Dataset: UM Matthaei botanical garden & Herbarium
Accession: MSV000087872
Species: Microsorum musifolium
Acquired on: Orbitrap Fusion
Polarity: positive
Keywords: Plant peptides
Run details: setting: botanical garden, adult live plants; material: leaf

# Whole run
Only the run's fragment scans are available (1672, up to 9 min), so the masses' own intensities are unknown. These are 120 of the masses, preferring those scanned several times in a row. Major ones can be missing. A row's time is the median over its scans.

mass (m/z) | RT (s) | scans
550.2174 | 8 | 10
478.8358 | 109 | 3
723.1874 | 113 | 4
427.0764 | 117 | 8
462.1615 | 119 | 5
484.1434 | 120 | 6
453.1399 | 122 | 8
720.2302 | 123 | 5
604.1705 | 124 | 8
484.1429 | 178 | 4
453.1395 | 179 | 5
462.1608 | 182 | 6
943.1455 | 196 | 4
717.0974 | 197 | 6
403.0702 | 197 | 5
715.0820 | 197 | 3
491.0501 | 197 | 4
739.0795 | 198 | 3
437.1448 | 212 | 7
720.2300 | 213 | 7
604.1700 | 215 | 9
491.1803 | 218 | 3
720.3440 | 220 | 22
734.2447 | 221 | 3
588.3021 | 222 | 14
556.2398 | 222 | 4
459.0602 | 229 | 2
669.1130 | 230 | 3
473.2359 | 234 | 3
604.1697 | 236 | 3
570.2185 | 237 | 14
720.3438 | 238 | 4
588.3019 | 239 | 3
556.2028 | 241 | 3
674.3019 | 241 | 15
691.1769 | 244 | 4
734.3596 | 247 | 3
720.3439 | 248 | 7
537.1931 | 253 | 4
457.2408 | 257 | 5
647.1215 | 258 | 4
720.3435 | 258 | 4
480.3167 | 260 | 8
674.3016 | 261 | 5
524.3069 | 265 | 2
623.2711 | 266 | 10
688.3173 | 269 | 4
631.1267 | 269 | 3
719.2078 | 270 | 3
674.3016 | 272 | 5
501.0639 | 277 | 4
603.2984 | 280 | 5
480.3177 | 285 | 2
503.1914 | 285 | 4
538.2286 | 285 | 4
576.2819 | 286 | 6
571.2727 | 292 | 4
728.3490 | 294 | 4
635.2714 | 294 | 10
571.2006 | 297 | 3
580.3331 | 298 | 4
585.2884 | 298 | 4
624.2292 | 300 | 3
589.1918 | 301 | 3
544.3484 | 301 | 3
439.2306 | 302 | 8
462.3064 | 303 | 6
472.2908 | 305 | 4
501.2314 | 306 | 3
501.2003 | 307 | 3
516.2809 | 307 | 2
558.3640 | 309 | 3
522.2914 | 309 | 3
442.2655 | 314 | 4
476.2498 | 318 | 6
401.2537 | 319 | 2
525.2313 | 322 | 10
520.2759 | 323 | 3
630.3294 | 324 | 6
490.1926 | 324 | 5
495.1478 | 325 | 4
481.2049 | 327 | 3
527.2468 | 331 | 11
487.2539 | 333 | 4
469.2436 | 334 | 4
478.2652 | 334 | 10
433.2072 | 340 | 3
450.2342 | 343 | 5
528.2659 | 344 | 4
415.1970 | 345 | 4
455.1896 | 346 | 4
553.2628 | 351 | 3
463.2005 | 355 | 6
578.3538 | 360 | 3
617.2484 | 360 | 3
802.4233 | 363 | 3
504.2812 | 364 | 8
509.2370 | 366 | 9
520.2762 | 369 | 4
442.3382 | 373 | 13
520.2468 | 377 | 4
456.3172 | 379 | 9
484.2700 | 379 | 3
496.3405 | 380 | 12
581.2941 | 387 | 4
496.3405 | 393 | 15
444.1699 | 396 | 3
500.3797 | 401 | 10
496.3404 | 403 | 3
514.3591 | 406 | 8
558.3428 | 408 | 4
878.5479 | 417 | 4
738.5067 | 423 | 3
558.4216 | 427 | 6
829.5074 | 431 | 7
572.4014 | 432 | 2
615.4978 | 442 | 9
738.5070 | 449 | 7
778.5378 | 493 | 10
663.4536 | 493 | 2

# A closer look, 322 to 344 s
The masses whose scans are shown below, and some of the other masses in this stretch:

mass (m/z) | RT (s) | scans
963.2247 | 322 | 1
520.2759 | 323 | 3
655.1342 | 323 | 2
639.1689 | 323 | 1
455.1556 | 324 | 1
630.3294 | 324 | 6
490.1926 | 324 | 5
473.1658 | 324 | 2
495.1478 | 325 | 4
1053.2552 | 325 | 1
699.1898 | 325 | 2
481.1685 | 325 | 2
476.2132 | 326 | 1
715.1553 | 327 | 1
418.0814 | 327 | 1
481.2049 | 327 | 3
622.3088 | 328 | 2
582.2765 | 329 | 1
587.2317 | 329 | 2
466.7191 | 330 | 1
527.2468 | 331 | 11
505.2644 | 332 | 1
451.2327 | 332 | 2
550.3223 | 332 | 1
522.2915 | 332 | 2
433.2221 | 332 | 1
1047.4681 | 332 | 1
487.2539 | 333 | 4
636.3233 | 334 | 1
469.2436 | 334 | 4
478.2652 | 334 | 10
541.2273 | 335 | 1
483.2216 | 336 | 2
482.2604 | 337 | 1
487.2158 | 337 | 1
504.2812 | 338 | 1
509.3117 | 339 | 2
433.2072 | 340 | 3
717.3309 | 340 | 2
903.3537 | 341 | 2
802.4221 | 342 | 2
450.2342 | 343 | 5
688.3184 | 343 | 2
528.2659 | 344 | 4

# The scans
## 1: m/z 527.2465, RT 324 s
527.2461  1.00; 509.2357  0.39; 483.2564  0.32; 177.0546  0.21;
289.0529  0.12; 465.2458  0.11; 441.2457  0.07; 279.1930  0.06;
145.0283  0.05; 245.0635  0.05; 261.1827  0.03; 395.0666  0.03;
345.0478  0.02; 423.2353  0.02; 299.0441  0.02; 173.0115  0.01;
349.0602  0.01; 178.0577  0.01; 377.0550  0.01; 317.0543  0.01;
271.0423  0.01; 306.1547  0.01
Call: Likely formula C24H40O11 ([M+Na]+, ion C24H40NaO11+). (p = 0.71).
Peak formulas, by exact mass: 145.0283 C9H5O2+; 177.0546 C10H9O3+; 245.0635 C8H14NaO7+; 261.1827 C15H26NaO2+; 279.1930 C15H28NaO3+; 289.0529 C9H14NaO9+; 423.2353 C21H36NaO7+; 441.2457 C21H38NaO8+ (loss of C3H2O3); 465.2458 C23H38NaO8+ (loss of CH2O3); 483.2564 C23H40NaO9+ (loss of CO2); 509.2357 C24H38NaO10+ (loss of H2O); 527.2461 C24H40NaO11+ precursor

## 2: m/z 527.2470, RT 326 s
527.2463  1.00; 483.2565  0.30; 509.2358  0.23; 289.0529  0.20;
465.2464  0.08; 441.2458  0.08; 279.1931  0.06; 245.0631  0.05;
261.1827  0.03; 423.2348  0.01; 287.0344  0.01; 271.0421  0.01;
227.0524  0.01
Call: Likely formula C24H40O11 ([M+Na]+, ion C24H40NaO11+). (p = 0.74).
Peak formulas, by exact mass: 245.0631 C8H14NaO7+; 261.1827 C15H26NaO2+; 279.1931 C15H28NaO3+; 289.0529 C9H14NaO9+; 441.2458 C21H38NaO8+ (loss of C3H2O3); 465.2464 C23H38NaO8+ (loss of CH2O3); 483.2565 C23H40NaO9+ (loss of CO2); 509.2358 C24H38NaO10+ (loss of H2O); 527.2463 C24H40NaO11+ precursor

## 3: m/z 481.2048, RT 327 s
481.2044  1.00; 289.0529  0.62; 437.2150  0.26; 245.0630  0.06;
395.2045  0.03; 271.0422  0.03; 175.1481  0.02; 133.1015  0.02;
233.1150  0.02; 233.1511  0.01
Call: Likely formula C22H34O10 ([M+Na]+, ion C22H34NaO10+). (p = 0.97).
Peak formulas, by exact mass: 245.0630 C8H14NaO7+; 271.0422 C9H12NaO8+; 289.0529 C9H14NaO9+; 395.2045 C19H32NaO7+ (loss of C3H2O3); 437.2150 C21H34NaO8+ (loss of CO2); 481.2044 C22H34NaO10+ precursor
Possible structures for C22H34O10 [M+Na]+ (probability): CC1=CC(O)CC(C)(C)C1C=CC(C)OC1OC(COC(=O)CC(=O)O)C(O)C(O)C1O (in silico) (0.10); CC1=C(C=CC(C)O)C(C)(C)CC(OC2OC(COC(=O)CC(=O)O)C(O)C(O)C2O)C1 (in silico) (0.04); other (0.86)

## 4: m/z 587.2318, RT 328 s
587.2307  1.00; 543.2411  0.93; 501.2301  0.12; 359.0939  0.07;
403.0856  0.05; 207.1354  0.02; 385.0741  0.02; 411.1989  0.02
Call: Likely formula C25H40O14 ([M+Na]+, ion C25H40NaO14+). (p = 0.99).
Peak formulas, by exact mass: 359.0939 C13H20NaO10+; 403.0856 C14H20NaO12+; 501.2301 C22H38NaO11+ (loss of C3H2O3); 543.2411 C24H40NaO12+ (loss of CO2); 587.2307 C25H40NaO14+ precursor

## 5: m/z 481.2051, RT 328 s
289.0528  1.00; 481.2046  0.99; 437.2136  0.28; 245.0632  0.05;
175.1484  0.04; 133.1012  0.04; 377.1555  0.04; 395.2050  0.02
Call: Likely formula C22H34O10 ([M+Na]+, ion C22H34NaO10+). (p = 0.96).
Peak formulas, by exact mass: 245.0632 C8H14NaO7+; 289.0528 C9H14NaO9+; 437.2136 C21H34NaO8+ (loss of CO2); 481.2046 C22H34NaO10+ precursor
Possible structures for C22H34O10 [M+Na]+ (probability): CC1=CC(O)CC(C)(C)C1C=CC(C)OC1OC(COC(=O)CC(=O)O)C(O)C(O)C1O (in silico) (0.10); CC1=C(C=CC(C)O)C(C)(C)CC(OC2OC(COC(=O)CC(=O)O)C(O)C(O)C2O)C1 (in silico) (0.04); other (0.86)

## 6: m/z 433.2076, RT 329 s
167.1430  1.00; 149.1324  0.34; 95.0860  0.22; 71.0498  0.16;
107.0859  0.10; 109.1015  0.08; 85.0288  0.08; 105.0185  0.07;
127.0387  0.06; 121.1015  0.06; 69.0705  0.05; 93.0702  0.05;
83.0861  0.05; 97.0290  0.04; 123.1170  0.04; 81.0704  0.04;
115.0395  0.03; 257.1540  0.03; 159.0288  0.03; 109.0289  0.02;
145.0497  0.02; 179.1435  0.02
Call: Likely formula C20H32O10 ([M+H]+, ion C20H33O10+). (p = 0.82).
Peak formulas, by exact mass: 69.0705 C5H9+; 71.0498 C4H7O+; 83.0861 C6H11+; 85.0288 C4H5O2+; 93.0702 C7H9+; 95.0860 C7H11+; 97.0290 C5H5O2+; 105.0185 C3H5O4+; 107.0859 C8H11+; 109.1015 C8H13+; 121.1015 C9H13+; 127.0387 C6H7O3+; 149.1324 C11H17+; 167.1430 C11H19O+

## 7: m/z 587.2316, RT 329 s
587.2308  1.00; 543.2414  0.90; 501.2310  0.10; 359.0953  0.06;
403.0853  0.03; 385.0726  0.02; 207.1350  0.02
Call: Likely formula C25H40O14 ([M+Na]+, ion C25H40NaO14+). (p = 0.99).
Peak formulas, by exact mass: 359.0953 C13H20NaO10+; 501.2310 C22H38NaO11+ (loss of C3H2O3); 543.2414 C24H40NaO12+ (loss of CO2); 587.2308 C25H40NaO14+ precursor

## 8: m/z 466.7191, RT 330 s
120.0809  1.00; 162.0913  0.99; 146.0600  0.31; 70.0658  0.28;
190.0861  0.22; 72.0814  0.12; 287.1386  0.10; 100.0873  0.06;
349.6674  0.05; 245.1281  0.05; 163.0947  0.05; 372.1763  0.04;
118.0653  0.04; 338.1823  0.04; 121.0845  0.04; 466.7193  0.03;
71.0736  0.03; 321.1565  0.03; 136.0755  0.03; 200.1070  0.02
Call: Small ions: 120.0809 C8H10N+, 100.0873 C4H10N3+, 72.0814 C4H10N+, 70.0658 C4H8N+. Commonly read as 120.0809 (phenylalanine immonium), 70.0658 (proline immonium), though other structures fit.

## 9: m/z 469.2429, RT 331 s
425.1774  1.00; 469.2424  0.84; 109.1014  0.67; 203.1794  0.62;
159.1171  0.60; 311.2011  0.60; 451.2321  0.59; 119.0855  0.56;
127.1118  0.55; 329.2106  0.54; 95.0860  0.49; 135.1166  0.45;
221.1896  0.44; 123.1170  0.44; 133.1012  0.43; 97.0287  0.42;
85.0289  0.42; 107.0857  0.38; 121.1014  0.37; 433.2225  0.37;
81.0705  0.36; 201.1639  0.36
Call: Best ion formula, uncertain: C24H37O9+. (p = 0.86).
Peak formulas, by exact mass: 81.0705 C6H9+; 85.0289 C4H5O2+; 95.0860 C7H11+; 97.0287 C5H5O2+; 107.0857 C8H11+; 109.1014 C8H13+; 119.0855 C9H11+; 121.1014 C9H13+; 123.1170 C9H15+; 127.1118 C8H15O+; 133.1012 C10H13+; 135.1166 C10H15+; 159.1171 C12H15+; 201.1639 C15H21+; 203.1794 C15H23+; 221.1896 C15H25O+; 311.2011 C21H27O2+; 329.2106 C21H29O3+; 433.2225 C24H33O7+ (loss of 2 H2O); 451.2321 C24H35O8+ (loss of H2O); 469.2424 C24H37O9+ precursor

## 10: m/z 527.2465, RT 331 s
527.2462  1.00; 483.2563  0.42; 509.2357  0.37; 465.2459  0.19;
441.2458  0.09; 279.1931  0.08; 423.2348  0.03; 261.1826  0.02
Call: Likely formula C24H40O11 ([M+Na]+, ion C24H40NaO11+). (p = 0.74).
Peak formulas, by exact mass: 279.1931 C15H28NaO3+; 423.2348 C21H36NaO7+; 441.2458 C21H38NaO8+ (loss of C3H2O3); 465.2459 C23H38NaO8+ (loss of CH2O3); 483.2563 C23H40NaO9+ (loss of CO2); 509.2357 C24H38NaO10+ (loss of H2O); 527.2462 C24H40NaO11+ precursor

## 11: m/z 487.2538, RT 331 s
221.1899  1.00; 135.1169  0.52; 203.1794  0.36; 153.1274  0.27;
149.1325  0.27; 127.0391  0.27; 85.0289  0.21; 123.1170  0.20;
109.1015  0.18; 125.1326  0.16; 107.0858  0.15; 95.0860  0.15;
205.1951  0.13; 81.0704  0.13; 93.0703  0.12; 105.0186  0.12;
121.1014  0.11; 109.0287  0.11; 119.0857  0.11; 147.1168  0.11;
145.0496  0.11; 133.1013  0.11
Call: The ion is C24H39O10+. (p = 0.94).
Peak formulas, by exact mass: 81.0704 C6H9+; 85.0289 C4H5O2+; 93.0703 C7H9+; 95.0860 C7H11+; 105.0186 C3H5O4+; 107.0858 C8H11+; 109.0287 C6H5O2+; 109.1015 C8H13+; 119.0857 C9H11+; 121.1014 C9H13+; 123.1170 C9H15+; 125.1326 C9H17+; 127.0391 C6H7O3+; 133.1013 C10H13+; 135.1169 C10H15+; 145.0496 C6H9O4+; 147.1168 C11H15+; 149.1325 C11H17+; 153.1274 C10H17O+; 203.1794 C15H23+; 205.1951 C15H25+; 221.1899 C15H25O+

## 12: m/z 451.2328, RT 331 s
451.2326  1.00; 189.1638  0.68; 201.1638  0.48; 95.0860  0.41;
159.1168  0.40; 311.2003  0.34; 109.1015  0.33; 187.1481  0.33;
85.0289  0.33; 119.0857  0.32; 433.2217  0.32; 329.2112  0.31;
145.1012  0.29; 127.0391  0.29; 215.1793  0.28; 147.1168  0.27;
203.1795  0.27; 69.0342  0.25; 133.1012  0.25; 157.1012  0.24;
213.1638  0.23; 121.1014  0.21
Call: Best ion formula, uncertain: C24H35O8+. (p = 0.82).
Peak formulas, by exact mass: 69.0342 C4H5O+; 85.0289 C4H5O2+; 95.0860 C7H11+; 109.1015 C8H13+; 119.0857 C9H11+; 121.1014 C9H13+; 127.0391 C6H7O3+; 133.1012 C10H13+; 145.1012 C11H13+; 147.1168 C11H15+; 157.1012 C12H13+; 159.1168 C12H15+; 187.1481 C14H19+; 189.1638 C14H21+; 201.1638 C15H21+; 203.1795 C15H23+; 213.1638 C16H21+; 215.1793 C16H23+; 311.2003 C21H27O2+; 329.2112 C21H29O3+; 433.2217 C24H33O7+ (loss of H2O); 451.2326 C24H35O8+ precursor

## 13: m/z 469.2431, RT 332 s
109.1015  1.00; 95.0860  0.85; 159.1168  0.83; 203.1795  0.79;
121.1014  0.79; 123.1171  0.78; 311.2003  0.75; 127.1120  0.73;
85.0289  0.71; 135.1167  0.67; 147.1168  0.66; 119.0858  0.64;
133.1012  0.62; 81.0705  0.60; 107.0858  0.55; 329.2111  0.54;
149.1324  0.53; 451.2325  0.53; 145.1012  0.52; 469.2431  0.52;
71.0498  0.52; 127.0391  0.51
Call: Best ion formula, uncertain: C24H37O9+. (p = 0.86).
Peak formulas, by exact mass: 71.0498 C4H7O+; 81.0705 C6H9+; 85.0289 C4H5O2+; 95.0860 C7H11+; 107.0858 C8H11+; 109.1015 C8H13+; 119.0858 C9H11+; 121.1014 C9H13+; 123.1171 C9H15+; 127.0391 C6H7O3+; 127.1120 C8H15O+; 133.1012 C10H13+; 135.1167 C10H15+; 145.1012 C11H13+; 147.1168 C11H15+; 149.1324 C11H17+; 159.1168 C12H15+; 203.1795 C15H23+; 311.2003 C21H27O2+; 329.2111 C21H29O3+; 451.2325 C24H35O8+ (loss of H2O); 469.2431 C24H37O9+ precursor

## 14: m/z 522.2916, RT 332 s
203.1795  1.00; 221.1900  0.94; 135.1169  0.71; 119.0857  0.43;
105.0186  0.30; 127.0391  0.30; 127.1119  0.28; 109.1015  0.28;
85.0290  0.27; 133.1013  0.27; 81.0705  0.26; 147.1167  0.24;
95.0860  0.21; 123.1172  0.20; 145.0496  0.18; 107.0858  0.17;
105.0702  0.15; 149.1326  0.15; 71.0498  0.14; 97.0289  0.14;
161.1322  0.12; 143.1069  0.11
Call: Elutes with scan 1, and the two masses fit one molecule, C24H40O11, as [M+Na]+ there and [M+NH4]+ here. That would make the ion C24H44NO11+.
Peak formulas, by exact mass: 71.0498 C4H7O+; 81.0705 C6H9+; 85.0290 C4H5O2+; 95.0860 C7H11+; 97.0289 C5H5O2+; 105.0186 C3H5O4+; 105.0702 C8H9+; 107.0858 C8H11+; 109.1015 C8H13+; 119.0857 C9H11+; 123.1172 C9H15+; 127.0391 C6H7O3+; 127.1119 C8H15O+; 133.1013 C10H13+; 135.1169 C10H15+; 143.1069 C8H15O2+; 145.0496 C6H9O4+; 147.1167 C11H15+; 149.1326 C11H17+; 161.1322 C12H17+; 203.1795 C15H23+; 221.1900 C15H25O+

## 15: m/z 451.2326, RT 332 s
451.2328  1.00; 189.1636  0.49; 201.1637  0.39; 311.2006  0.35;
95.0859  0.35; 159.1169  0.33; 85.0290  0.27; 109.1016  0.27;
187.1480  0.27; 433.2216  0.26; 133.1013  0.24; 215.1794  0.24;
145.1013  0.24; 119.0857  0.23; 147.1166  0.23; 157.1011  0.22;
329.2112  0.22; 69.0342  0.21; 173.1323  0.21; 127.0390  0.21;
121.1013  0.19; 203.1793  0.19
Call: Best ion formula, uncertain: C24H35O8+. (p = 0.82).
Peak formulas, by exact mass: 69.0342 C4H5O+; 85.0290 C4H5O2+; 95.0859 C7H11+; 109.1016 C8H13+; 119.0857 C9H11+; 121.1013 C9H13+; 127.0390 C6H7O3+; 133.1013 C10H13+; 145.1013 C11H13+; 147.1166 C11H15+; 157.1011 C12H13+; 159.1169 C12H15+; 173.1323 C13H17+; 187.1480 C14H19+; 189.1636 C14H21+; 201.1637 C15H21+; 203.1793 C15H23+; 215.1794 C16H23+; 311.2006 C21H27O2+; 329.2112 C21H29O3+; 433.2216 C24H33O7+ (loss of H2O); 451.2328 C24H35O8+ precursor

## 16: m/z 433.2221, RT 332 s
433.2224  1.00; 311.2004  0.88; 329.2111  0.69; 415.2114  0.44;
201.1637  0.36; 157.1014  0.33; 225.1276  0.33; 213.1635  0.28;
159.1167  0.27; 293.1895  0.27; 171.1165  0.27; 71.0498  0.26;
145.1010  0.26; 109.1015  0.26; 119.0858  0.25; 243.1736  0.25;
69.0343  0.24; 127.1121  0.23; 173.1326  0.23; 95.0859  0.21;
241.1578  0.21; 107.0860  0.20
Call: The ion is C24H33O7+. (p = 0.98).
Peak formulas, by exact mass: 69.0343 C4H5O+; 71.0498 C4H7O+; 95.0859 C7H11+; 107.0860 C8H11+; 109.1015 C8H13+; 119.0858 C9H11+; 127.1121 C8H15O+; 145.1010 C11H13+; 157.1014 C12H13+; 159.1167 C12H15+; 171.1165 C13H15+; 173.1326 C13H17+; 201.1637 C15H21+; 213.1635 C16H21+; 225.1276 C16H17O+; 243.1736 C17H23O+; 293.1895 C21H25O+; 311.2004 C21H27O2+; 329.2111 C21H29O3+; 415.2114 C24H31O6+ (loss of H2O); 433.2224 C24H33O7+ precursor

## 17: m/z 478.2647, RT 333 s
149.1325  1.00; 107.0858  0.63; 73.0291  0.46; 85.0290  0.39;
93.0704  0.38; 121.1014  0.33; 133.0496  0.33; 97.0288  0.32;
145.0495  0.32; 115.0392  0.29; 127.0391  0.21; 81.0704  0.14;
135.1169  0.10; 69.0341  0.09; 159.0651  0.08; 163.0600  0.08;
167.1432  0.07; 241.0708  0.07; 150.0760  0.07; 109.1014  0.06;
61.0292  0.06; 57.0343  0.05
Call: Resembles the [M+NH4]+ spectrum of [(1S,5R)-6,6-Dimethylbicyclo[3.1.1]hept-2-en-2-yl]methyl 6-O-alpha-L-arabinopyranosyl-beta-D-glucopyranoside (CC1(C)C2CC=C(COC3OC(COC4OCC(O)C(O)C4O)C(O)C(O)C3O)C1C2, m/z 464.2490); the precursor differs by +CH2. Ion C22H40NO10+, neutral C22H36O10. Most simply one more CH2 (methylated form or homolog), position undetermined. Treat the relationship as a lead only.
Peak formulas, by exact mass: 57.0343 C3H5O+; 61.0292 C2H5O2+; 69.0341 C4H5O+; 73.0291 C3H5O2+; 85.0290 C4H5O2+; 93.0704 C7H9+; 97.0288 C5H5O2+; 107.0858 C8H11+; 115.0392 C5H7O3+; 121.1014 C9H13+; 127.0391 C6H7O3+; 133.0496 C5H9O4+; 135.1169 C10H15+; 145.0495 C6H9O4+; 149.1325 C11H17+; 150.0760 C5H12NO4+; 159.0651 C7H11O4+; 163.0600 C6H11O5+; 167.1432 C11H19O+; 241.0708 C11H13O6+

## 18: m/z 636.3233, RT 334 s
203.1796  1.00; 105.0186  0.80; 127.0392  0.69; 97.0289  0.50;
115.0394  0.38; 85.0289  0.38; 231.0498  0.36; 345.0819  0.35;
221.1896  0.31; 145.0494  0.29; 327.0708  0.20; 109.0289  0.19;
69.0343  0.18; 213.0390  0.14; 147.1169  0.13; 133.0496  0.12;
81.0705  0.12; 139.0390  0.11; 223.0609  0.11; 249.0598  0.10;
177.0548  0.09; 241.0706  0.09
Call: Likely formula C29H46O14 ([M+NH4]+, ion C29H50NO14+). (p = 0.97).
Peak formulas, by exact mass: 69.0343 C4H5O+; 81.0705 C6H9+; 85.0289 C4H5O2+; 97.0289 C5H5O2+; 105.0186 C3H5O4+; 109.0289 C6H5O2+; 115.0394 C5H7O3+; 127.0392 C6H7O3+; 133.0496 C5H9O4+; 139.0390 C7H7O3+; 145.0494 C6H9O4+; 147.1169 C11H15+; 177.0548 C10H9O3+; 203.1796 C15H23+; 213.0390 C9H9O6+; 221.1896 C15H25O+; 223.0609 C11H11O5+; 231.0498 C9H11O7+; 241.0706 C11H13O6+; 249.0598 C9H13O8+; 327.0708 C14H15O9+; 345.0819 C14H17O10+

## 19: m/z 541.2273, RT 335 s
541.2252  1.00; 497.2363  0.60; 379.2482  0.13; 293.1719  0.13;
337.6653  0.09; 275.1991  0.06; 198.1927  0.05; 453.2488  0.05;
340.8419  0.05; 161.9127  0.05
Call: Likely formula C24H38O12 ([M+Na]+, ion C24H38NaO12+). A better scan would help confirm this. (p = 0.88).
Peak formulas, by exact mass: 275.1991 C16H28NaO2+; 293.1719 C15H26NaO4+; 379.2482 C22H35O5+; 497.2363 C23H38NaO10+ (loss of CO2); 541.2252 C24H38NaO12+ precursor

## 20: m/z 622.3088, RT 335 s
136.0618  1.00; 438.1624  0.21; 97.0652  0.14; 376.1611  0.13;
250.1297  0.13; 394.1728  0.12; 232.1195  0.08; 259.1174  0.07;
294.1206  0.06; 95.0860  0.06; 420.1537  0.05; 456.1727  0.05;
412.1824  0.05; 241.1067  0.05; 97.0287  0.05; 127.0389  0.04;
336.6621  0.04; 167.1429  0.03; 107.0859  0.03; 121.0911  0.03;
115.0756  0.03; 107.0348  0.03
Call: Small ions: 136.0618 C5H6N5+, 97.0652 C6H9O+, 95.0860 C7H11+. Commonly read as 136.0618 (protonated adenine), though other structures fit.

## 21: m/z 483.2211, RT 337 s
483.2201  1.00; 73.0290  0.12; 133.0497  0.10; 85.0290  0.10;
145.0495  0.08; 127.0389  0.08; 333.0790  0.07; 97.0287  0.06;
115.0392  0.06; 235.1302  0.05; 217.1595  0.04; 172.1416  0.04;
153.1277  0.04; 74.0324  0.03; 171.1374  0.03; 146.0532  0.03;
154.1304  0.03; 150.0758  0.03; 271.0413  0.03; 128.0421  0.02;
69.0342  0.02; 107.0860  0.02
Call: Elutes with scan 17, and together they fit one molecule, C22H36O10, as [M+NH4]+ there and [M+Na]+ here. Without that clue: Likely formula C24H34O10 ([M+H]+, ion C24H35O10+). A better scan would help confirm this. (p = 0.83).
Peak formulas, by exact mass: 69.0342 C4H5O+; 73.0290 C3H5O2+; 85.0290 C4H5O2+; 97.0287 C5H5O2+; 107.0860 C8H11+; 115.0392 C5H7O3+; 127.0389 C6H7O3+; 133.0497 C5H9O4+; 145.0495 C6H9O4+; 153.1277 C10H17O+; 171.1374 C10H19O2+; 217.1595 C15H21O+; 483.2201 C24H35O10+ precursor

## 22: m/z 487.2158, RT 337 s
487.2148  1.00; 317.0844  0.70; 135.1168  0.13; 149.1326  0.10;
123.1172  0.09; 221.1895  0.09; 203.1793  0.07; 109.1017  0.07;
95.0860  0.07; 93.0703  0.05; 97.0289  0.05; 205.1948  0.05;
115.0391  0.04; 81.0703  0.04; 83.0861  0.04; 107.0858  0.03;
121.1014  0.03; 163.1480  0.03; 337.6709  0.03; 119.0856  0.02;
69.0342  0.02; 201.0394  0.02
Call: Best ion formula, uncertain: C21H36NaO11+. (p = 0.59).
Peak formulas, by exact mass: 81.0703 C6H9+; 83.0861 C6H11+; 93.0703 C7H9+; 95.0860 C7H11+; 97.0289 C5H5O2+; 107.0858 C8H11+; 109.1017 C8H13+; 115.0391 C5H7O3+; 121.1014 C9H13+; 123.1172 C9H15+; 135.1168 C10H15+; 149.1326 C11H17+; 163.1480 C12H19+; 203.1793 C15H23+; 205.1948 C15H25+; 221.1895 C15H25O+; 317.0844 C11H18NaO9+; 487.2148 C21H36NaO11+ precursor

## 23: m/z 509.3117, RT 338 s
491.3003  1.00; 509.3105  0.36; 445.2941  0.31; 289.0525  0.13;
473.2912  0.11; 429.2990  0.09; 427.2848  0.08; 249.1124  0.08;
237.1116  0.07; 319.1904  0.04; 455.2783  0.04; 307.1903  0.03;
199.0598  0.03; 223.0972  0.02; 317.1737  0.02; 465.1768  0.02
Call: Best ion formula, uncertain: C28H45O8+. (p = 0.72).
Peak formulas, by exact mass: 237.1116 C13H17O4+; 249.1124 C14H17O4+; 427.2848 C27H39O4+; 429.2990 C27H41O4+ (loss of CH4O4); 445.2941 C27H41O5+ (loss of CH2O2 + H2O); 473.2912 C28H41O6+ (loss of 2 H2O); 491.3003 C28H43O7+ (loss of H2O); 509.3105 C28H45O8+ precursor

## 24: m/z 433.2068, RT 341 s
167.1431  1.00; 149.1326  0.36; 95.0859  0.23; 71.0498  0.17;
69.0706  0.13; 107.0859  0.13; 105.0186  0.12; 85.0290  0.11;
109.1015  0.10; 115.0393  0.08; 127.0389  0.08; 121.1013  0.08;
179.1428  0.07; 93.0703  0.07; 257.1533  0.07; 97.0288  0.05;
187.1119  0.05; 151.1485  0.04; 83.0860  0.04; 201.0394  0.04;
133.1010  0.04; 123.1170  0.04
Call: Likely formula C20H32O10 ([M+H]+, ion C20H33O10+). (p = 0.81).
Peak formulas, by exact mass: 69.0706 C5H9+; 71.0498 C4H7O+; 83.0860 C6H11+; 85.0290 C4H5O2+; 93.0703 C7H9+; 95.0859 C7H11+; 97.0288 C5H5O2+; 105.0186 C3H5O4+; 107.0859 C8H11+; 109.1015 C8H13+; 115.0393 C5H7O3+; 121.1013 C9H13+; 127.0389 C6H7O3+; 133.1010 C10H13+; 149.1326 C11H17+; 151.1485 C11H19+; 167.1431 C11H19O+; 179.1428 C12H19O+; 187.1119 C13H15O+; 201.0394 C8H9O6+; 257.1533 C17H21O2+

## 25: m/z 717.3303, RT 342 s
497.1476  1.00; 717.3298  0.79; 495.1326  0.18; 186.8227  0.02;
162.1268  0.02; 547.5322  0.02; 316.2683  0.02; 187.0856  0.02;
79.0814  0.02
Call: Best ion formula, uncertain: C32H54NaO16+. (p = 0.66).
Peak formulas, by exact mass: 495.1326 C17H28NaO15+; 497.1476 C17H30NaO15+; 717.3298 C32H54NaO16+ precursor

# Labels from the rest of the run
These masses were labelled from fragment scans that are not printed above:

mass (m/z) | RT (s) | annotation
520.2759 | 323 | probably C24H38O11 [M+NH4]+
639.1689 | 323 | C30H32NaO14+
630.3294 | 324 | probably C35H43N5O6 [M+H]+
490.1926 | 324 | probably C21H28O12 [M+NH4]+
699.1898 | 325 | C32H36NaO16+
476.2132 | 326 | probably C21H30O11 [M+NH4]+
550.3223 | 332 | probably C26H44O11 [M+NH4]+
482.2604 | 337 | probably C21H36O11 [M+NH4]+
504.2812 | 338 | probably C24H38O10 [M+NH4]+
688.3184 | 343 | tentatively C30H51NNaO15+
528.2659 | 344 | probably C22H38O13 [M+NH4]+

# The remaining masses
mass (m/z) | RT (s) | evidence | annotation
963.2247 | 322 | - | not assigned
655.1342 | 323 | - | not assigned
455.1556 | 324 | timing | probably [M+H-H2O]+ of the molecule that gives 490.1926 (C21H28O12)
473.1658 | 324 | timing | probably [M+H]+ of the molecule that gives 490.1926 (C21H28O12)
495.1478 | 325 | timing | probably [M+Na]+ of the molecule that gives 490.1926 (C21H28O12)
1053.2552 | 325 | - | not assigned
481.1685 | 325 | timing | probably [M+Na]+ of the molecule that gives 476.2132 (C21H30O11)
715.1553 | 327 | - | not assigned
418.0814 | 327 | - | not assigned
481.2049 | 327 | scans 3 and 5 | probably C22H34O10 [M+Na]+
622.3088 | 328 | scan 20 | not assigned
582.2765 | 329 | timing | probably [M+NH4]+ of the molecule that gives 587.2317 (C25H40O14)
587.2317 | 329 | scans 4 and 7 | probably C25H40O14 [M+Na]+
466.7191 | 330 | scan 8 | not assigned
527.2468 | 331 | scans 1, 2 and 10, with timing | probably [M+Na]+ of the molecule that gives 522.2915 (C24H40O11)
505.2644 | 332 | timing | probably [M+H]+ of the molecule that gives 522.2915 (C24H40O11)
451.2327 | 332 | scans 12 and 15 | tentatively C24H35O8+
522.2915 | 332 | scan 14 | probably C24H40O11 [M+NH4]+
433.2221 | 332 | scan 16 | C24H33O7+
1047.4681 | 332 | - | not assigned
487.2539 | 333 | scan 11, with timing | probably [M+H-H2O]+ of the molecule that gives 522.2915 (C24H40O11)
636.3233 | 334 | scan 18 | probably C29H46O14 [M+NH4]+
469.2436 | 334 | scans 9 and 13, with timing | probably [M+H-2H2O]+ of the molecule that gives 522.2915 (C24H40O11)
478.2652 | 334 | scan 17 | probably C22H36O10 [M+NH4]+
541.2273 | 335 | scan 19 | probably C24H38O12 [M+Na]+
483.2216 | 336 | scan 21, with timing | probably C24H34O10 [M+H]+, though it may just be [M+Na]+ of the molecule that gives 478.2652 (C22H36O10)
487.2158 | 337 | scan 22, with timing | probably [M+Na]+ of the molecule that gives 482.2604 (C21H36O11)
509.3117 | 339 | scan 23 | tentatively C28H45O8+
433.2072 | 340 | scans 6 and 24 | probably C20H32O10 [M+H]+
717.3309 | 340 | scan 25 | tentatively C32H54NaO16+
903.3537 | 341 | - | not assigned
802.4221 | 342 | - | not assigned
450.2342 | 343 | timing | probably [M+NH4]+ of the molecule that gives 433.2072 (C20H32O10)

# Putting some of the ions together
- At 324 s, 4 masses probably come from one molecule, C21H28O12: 490.1926 [M+NH4]+, 473.1658 [M+H]+, 495.1478 [M+Na]+ and 455.1556 [M+H-H2O]+.
- At 326 s, 2 masses probably come from one molecule, C21H30O11: 476.2132 [M+NH4]+ and 481.1685 [M+Na]+.
- At 329 s, 2 masses probably come from one molecule, C25H40O14: 587.2317 [M+Na]+ and 582.2765 [M+NH4]+.
- At 332 s, 5 masses probably come from one molecule, C24H40O11: 522.2915 [M+NH4]+, 505.2644 [M+H]+, 527.2468 [M+Na]+, 487.2539 [M+H-H2O]+ and 469.2436 [M+H-2H2O]+.
- At 337 s, 2 masses probably come from one molecule, C21H36O11: 482.2604 [M+NH4]+ and 487.2158 [M+Na]+.
- At 340 s, 2 masses probably come from one molecule, C20H32O10: 433.2072 [M+H]+ and 450.2342 [M+NH4]+.